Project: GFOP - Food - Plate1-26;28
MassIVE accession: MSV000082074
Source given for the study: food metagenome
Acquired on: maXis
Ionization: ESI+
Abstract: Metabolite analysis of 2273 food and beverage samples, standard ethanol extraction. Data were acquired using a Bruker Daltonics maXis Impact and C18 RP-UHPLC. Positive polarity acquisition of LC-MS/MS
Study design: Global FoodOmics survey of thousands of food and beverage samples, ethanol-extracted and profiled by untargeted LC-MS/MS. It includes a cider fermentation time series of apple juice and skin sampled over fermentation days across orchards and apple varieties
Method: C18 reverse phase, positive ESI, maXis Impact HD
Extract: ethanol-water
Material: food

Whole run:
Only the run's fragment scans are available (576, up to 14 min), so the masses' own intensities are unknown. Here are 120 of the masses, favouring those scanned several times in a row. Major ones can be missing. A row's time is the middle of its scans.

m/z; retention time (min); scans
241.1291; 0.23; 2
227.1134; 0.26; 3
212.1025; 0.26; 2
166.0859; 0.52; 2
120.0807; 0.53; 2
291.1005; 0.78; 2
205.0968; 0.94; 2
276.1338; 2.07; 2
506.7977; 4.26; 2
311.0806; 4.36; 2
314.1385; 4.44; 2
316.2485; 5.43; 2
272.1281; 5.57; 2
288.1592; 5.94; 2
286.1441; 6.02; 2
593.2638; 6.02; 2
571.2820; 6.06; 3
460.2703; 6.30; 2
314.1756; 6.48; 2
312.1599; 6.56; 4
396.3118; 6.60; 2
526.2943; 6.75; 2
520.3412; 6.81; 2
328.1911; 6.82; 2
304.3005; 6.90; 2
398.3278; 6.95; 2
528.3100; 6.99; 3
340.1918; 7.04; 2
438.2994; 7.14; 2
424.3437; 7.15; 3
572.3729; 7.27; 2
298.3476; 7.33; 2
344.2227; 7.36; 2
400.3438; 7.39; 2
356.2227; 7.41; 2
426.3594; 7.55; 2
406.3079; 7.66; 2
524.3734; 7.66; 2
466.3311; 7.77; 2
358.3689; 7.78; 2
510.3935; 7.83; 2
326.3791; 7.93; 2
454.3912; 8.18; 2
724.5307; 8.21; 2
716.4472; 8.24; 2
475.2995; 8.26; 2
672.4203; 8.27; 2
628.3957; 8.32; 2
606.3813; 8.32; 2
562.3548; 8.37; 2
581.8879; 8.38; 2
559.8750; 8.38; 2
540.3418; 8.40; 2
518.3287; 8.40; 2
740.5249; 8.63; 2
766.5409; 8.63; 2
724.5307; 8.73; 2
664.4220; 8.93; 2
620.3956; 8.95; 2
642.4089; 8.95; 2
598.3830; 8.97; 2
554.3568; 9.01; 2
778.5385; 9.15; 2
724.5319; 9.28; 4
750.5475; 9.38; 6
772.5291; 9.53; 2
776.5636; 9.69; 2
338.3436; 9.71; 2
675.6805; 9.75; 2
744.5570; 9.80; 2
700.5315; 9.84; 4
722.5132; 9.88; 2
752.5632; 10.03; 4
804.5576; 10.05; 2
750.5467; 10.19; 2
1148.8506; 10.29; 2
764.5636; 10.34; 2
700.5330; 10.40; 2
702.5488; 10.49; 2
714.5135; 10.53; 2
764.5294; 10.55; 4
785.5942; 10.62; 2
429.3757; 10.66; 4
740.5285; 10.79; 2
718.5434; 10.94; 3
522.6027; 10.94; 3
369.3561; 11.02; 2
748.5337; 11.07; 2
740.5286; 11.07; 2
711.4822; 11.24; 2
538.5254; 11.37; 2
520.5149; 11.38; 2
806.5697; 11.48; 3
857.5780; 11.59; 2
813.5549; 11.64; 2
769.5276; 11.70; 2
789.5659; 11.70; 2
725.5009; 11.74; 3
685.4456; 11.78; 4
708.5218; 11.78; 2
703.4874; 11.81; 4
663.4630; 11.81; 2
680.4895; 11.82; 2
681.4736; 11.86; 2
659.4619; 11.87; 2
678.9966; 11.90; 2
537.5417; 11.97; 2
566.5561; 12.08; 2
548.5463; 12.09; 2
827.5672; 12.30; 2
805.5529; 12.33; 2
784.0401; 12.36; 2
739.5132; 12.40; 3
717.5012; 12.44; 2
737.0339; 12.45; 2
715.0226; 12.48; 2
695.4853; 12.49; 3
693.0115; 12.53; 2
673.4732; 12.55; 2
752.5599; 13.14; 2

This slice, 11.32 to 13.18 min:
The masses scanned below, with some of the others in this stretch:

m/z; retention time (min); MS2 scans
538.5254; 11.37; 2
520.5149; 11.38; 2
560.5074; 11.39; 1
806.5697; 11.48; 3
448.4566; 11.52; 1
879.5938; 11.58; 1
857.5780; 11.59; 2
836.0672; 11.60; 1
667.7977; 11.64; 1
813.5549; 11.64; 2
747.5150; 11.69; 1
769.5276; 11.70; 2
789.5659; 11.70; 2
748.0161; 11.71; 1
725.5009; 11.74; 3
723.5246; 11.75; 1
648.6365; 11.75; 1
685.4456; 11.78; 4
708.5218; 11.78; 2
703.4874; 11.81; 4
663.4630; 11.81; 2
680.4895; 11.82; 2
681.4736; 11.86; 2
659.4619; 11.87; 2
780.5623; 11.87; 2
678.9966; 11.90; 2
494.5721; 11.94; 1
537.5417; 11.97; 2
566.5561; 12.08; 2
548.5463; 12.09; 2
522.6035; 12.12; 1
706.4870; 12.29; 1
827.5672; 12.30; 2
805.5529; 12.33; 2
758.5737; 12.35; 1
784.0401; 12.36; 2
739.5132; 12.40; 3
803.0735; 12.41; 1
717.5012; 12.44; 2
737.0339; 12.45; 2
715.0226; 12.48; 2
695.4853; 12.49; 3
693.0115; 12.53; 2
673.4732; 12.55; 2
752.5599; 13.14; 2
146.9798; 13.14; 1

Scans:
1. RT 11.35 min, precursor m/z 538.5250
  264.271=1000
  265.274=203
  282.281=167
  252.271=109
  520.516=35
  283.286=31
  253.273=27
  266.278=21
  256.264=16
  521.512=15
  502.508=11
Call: Probably Cer 34:1;O2, C34H67NO3, as [M+H]+. (p = 0.79).
Peak formulas, by exact mass: 264.271 = C18H34N+; 282.281 = C18H36NO+

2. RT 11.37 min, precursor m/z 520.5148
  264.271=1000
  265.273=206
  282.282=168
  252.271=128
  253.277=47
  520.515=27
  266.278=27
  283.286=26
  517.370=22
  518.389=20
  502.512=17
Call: Comes out with scan 1, and together they fit one molecule, C34H67NO3, as [M+H]+ there and [M+H-H2O]+ here. Probably Cer 34:1;O2, C34H67NO3, as [M+H-H2O]+. (p = 0.72).
Peak formulas, by exact mass: 252.271 = C17H34N+; 264.271 = C18H34N+; 282.282 = C18H36NO+; 520.515 = C34H66NO2+ precursor

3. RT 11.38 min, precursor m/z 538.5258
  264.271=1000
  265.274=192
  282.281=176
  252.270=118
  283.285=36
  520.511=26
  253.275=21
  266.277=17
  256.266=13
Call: Probably Cer 34:1;O2, C34H67NO3, as [M+H]+. (p = 0.79).
Peak formulas, by exact mass: 252.270 = C17H34N+; 264.271 = C18H34N+; 282.281 = C18H36NO+

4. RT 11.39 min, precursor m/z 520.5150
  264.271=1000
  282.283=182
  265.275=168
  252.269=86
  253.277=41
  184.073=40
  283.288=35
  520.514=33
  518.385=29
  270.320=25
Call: Appears at about the same time as scan 1, and the two masses fit one molecule, C34H67NO3, as [M+H]+ there and [M+H-H2O]+ here. Probably Cer 34:1;O2, C34H67NO3, as [M+H-H2O]+. (p = 0.72).
Peak formulas, by exact mass: 252.269 = C17H34N+; 264.271 = C18H34N+; 520.514 = C34H66NO2+ precursor

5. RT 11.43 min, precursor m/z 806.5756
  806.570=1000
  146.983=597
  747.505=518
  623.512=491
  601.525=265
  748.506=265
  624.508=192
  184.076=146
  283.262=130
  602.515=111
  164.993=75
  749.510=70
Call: Ion formula probably C44H82NNaO8P+. (p = 0.74). Likely class: Glycerophospholipids.
Peak formulas, by exact mass: 164.993 = C2H7NaO5P+; 184.076 = C12H10NO+; 283.262 = C18H35O2+; 806.570 = C44H82NNaO8P+ precursor

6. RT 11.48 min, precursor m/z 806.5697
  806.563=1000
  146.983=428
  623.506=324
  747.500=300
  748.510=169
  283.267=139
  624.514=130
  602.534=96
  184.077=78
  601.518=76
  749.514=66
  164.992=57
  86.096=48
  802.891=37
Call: Ion formula probably C44H82NNaO8P+. (p = 0.74). Likely class: Glycerophospholipids.
Peak formulas, by exact mass: 86.096 = C5H12N+; 164.992 = C2H7NaO5P+; 184.077 = C12H10NO+; 747.500 = C41H73NaO8P+ (loss of C3H9N); 806.563 = C44H82NNaO8P+ precursor

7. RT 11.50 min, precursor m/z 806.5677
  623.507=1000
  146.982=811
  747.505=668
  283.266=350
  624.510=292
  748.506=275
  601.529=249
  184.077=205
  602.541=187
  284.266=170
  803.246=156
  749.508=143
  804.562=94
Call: Ion formula probably C44H82NNaO8P+. (p = 0.74). Likely class: Glycerophospholipids.
Peak formulas, by exact mass: 146.982 = C2H5NaO4P+; 184.077 = C12H10NO+; 283.266 = C18H35O2+

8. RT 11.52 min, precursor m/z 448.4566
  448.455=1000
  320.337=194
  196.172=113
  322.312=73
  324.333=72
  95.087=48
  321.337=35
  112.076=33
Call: Ion formula probably C30H58NO+. This scan alone may not settle the call.

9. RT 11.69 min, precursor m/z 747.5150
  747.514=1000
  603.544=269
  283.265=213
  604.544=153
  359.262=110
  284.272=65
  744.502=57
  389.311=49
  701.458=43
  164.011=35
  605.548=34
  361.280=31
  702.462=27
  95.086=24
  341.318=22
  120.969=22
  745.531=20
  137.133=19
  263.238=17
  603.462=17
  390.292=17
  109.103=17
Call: Small ions: 137.133 C10H17+, 109.103 C8H13+.

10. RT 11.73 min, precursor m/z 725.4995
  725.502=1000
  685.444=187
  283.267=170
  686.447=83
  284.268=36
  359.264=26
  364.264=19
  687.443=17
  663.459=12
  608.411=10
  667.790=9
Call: Ion formula probably C39H73NaO8P+. The selected precursor is its M+2 isotope peak.

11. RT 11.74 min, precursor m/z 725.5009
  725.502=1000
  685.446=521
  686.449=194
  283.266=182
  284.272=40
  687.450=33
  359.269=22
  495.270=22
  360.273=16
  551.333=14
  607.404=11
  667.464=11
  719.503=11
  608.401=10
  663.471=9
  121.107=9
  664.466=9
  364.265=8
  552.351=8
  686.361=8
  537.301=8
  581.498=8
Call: Ion formula probably C39H73NaO8P+. The selected precursor is its M+2 isotope peak.

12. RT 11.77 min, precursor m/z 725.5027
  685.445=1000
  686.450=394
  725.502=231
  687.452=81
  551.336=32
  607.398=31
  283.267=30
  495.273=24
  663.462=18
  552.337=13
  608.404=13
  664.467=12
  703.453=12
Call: Ion formula probably C39H75NaO8P+. This scan alone may not settle the call. Much of the strong signal is not assigned to this ion.

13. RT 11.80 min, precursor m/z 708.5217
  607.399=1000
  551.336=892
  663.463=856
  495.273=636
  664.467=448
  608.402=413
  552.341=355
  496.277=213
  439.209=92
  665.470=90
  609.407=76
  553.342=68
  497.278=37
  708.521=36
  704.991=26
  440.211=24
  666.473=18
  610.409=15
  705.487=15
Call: Candidate ion formulas, none certain: C37H75NO9P+ 0.16; C44H70NO6+ 0.08. Losses from the precursor: C2H7N to 663.463.

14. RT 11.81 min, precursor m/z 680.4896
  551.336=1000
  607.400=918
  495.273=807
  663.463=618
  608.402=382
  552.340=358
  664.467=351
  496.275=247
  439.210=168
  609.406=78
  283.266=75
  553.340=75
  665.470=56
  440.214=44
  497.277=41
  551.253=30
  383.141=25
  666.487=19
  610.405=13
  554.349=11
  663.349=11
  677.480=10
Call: Candidate ion formulas, none certain: C35H71NO9P+ 0.15. Losses from the precursor: NH3 to 663.463.

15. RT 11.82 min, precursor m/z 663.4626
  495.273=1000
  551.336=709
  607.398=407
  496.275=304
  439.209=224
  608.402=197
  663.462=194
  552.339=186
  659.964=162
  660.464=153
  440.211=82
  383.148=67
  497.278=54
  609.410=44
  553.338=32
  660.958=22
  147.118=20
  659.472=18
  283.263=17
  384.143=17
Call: Ion formula probably C42H64O4P+. This scan alone may not settle the call. Much of the strong signal is not assigned to this ion.

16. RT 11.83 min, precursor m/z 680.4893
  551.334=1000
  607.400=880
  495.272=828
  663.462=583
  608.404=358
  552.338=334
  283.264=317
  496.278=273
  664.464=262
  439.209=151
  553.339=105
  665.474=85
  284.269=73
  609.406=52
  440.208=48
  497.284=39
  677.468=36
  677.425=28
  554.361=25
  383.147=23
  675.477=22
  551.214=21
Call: Ion formula probably C42H67NO4P+. This scan alone may not settle the call. Much of the strong signal is not assigned to this ion.

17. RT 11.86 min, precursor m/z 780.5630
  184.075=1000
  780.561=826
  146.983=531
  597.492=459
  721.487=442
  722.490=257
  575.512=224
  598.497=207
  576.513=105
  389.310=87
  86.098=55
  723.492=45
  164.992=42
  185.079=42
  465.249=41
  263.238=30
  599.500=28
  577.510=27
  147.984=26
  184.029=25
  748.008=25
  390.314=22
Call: A weak lead: PC 36:5, C44H78NO8P, [M+H]+. (p = 0.58).
Peak formulas, by exact mass: 86.098 = C5H12N+; 146.983 = C4H4O4P+; 597.492 = C39H65O4+ (loss of C5H14NO4P); 721.487 = C41H70O8P+ (loss of C3H9N); 780.561 = C44H79NO8P+ precursor

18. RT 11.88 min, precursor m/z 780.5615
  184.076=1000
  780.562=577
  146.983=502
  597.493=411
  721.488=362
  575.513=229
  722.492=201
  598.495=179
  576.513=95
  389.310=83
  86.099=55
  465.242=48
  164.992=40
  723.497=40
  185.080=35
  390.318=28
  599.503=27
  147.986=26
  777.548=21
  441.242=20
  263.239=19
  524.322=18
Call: A weak lead: PC 36:5, C44H78NO8P, [M+H]+. (p = 0.58).
Peak formulas, by exact mass: 146.983 = C4H4O4P+; 184.076 = C12H10NO+; 465.242 = C25H38O6P+; 597.493 = C39H65O4+ (loss of C5H14NO4P); 780.562 = C44H79NO8P+ precursor

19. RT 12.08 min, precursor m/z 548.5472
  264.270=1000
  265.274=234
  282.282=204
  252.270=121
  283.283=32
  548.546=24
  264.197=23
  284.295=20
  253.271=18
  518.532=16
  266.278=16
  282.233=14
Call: Probably Cer 36:1;O2, C36H71NO3, as [M+H-H2O]+. (p = 0.75).
Peak formulas, by exact mass: 252.270 = C17H34N+; 264.270 = C18H34N+; 282.282 = C18H36NO+; 548.546 = C36H70NO2+ precursor

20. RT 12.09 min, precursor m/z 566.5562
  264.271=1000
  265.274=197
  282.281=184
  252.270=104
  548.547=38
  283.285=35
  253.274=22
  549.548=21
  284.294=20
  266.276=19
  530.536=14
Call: Appears at about the same time as scan 19, and together they fit one molecule, C36H71NO3, as [M+H-H2O]+ there and [M+H]+ here. A weak lead: Cer 36:1;O2, C36H71NO3, [M+H]+. (p = 0.67).
Peak formulas, by exact mass: 252.270 = C17H34N+; 264.271 = C18H34N+; 282.281 = C18H36NO+

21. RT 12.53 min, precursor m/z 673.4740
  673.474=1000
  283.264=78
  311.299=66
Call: Ion formula probably C37H70O8P+. Another ion of the same compound would help confirm this. (p = 0.51).
Peak formulas, by exact mass: 283.264 = C18H35O2+; 673.474 = C37H70O8P+ precursor

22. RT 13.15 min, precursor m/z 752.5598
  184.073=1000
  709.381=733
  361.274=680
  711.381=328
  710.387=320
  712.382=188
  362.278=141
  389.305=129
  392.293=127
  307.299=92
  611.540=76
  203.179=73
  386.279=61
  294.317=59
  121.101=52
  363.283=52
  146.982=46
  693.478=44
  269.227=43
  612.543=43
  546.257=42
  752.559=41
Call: The ion is C43H79NO7P+. (p = 0.98). Likely class: Glycerophospholipids.
Peak formulas, by exact mass: 121.101 = C9H13+; 184.073 = C5H15NO4P+; 203.179 = C15H23+; 269.227 = C20H29+; 294.317 = C20H40N+; 307.299 = C21H39O+; 361.274 = C23H37O3+; 386.279 = C21H41NO3P+; 389.305 = C25H41O3+; 611.540 = C41H71O3+ (loss of C2H8NO4P); 612.543 = C37H75NO3P+ (loss of C6H4O4); 693.478 = C40H70O7P+ (loss of C3H9N); 752.559 = C43H79NO7P+ precursor

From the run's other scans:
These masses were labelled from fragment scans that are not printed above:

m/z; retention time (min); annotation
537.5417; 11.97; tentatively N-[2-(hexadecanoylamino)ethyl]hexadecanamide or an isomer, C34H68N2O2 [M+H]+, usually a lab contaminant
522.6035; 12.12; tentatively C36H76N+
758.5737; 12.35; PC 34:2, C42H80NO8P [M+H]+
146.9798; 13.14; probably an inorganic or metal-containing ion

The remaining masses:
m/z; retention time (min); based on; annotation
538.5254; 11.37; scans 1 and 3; likely Cer 34:1;O2, C34H67NO3 [M+H]+
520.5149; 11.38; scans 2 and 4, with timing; probably [M+H-H2O]+ of the molecule that gives 538.5254 (likely Cer 34:1;O2)
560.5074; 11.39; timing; probably [M+Na]+ of the molecule that gives 538.5254 (likely Cer 34:1;O2)
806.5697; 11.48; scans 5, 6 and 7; tentatively C44H82NNaO8P+
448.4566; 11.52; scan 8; tentatively C30H58NO+
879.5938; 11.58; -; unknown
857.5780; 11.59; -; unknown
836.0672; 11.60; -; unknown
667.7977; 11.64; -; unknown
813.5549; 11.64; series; probably a PEG-type polymer or detergent, one of a series 44.026 Da apart in neutral mass
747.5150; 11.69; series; probably a PEG-type polymer or detergent, one of a series 44.026 Da apart in neutral mass
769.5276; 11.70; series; probably a PEG-type polymer or detergent, one of a series 44.026 Da apart in neutral mass
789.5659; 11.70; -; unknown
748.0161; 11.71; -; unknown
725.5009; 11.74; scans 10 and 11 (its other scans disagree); perhaps an isotope peak of C39H73NaO8P+, in a PEG-type series, so probably a contaminant
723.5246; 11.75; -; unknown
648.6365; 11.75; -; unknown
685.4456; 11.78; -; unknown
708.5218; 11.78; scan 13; unknown
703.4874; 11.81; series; probably a PEG-type polymer or detergent, one of a series 44.026 Da apart in neutral mass
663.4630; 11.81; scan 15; tentatively C42H64O4P+ (the spectrum may be mixed)
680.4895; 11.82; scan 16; tentatively C42H67NO4P+ (the spectrum may be mixed)
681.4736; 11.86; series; probably a PEG-type polymer or detergent, one of a series 44.026 Da apart in neutral mass
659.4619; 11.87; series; probably a PEG-type polymer or detergent, one of a series 44.026 Da apart in neutral mass
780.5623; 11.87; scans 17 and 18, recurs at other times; tentatively PC 36:5, C44H78NO8P [M+H]+ (perhaps background, or a peak's tail)
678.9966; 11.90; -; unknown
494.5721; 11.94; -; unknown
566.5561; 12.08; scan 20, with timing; probably [M+H]+ of the molecule that gives 548.5463 (likely Cer 36:1;O2)
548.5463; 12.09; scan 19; likely Cer 36:1;O2, C36H71NO3 [M+H-H2O]+
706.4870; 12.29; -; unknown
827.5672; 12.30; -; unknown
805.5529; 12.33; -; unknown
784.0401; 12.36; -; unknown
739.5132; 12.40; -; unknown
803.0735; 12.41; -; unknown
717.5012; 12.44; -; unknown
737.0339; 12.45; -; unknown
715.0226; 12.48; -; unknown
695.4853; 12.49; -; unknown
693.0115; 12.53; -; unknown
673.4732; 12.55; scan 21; tentatively C37H70O8P+
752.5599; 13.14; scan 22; C43H79NO7P+

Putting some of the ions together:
- At 11.37 min, 3 masses probably come from one molecule, likely Cer 34:1;O2 (C34H67NO3): 538.5254 [M+H]+, 560.5074 [M+Na]+ and 520.5149 [M+H-H2O]+.
- At 12.09 min, 2 masses probably come from one molecule, likely Cer 36:1;O2 (C36H71NO3): 548.5463 [M+H-H2O]+ and 566.5561 [M+H]+.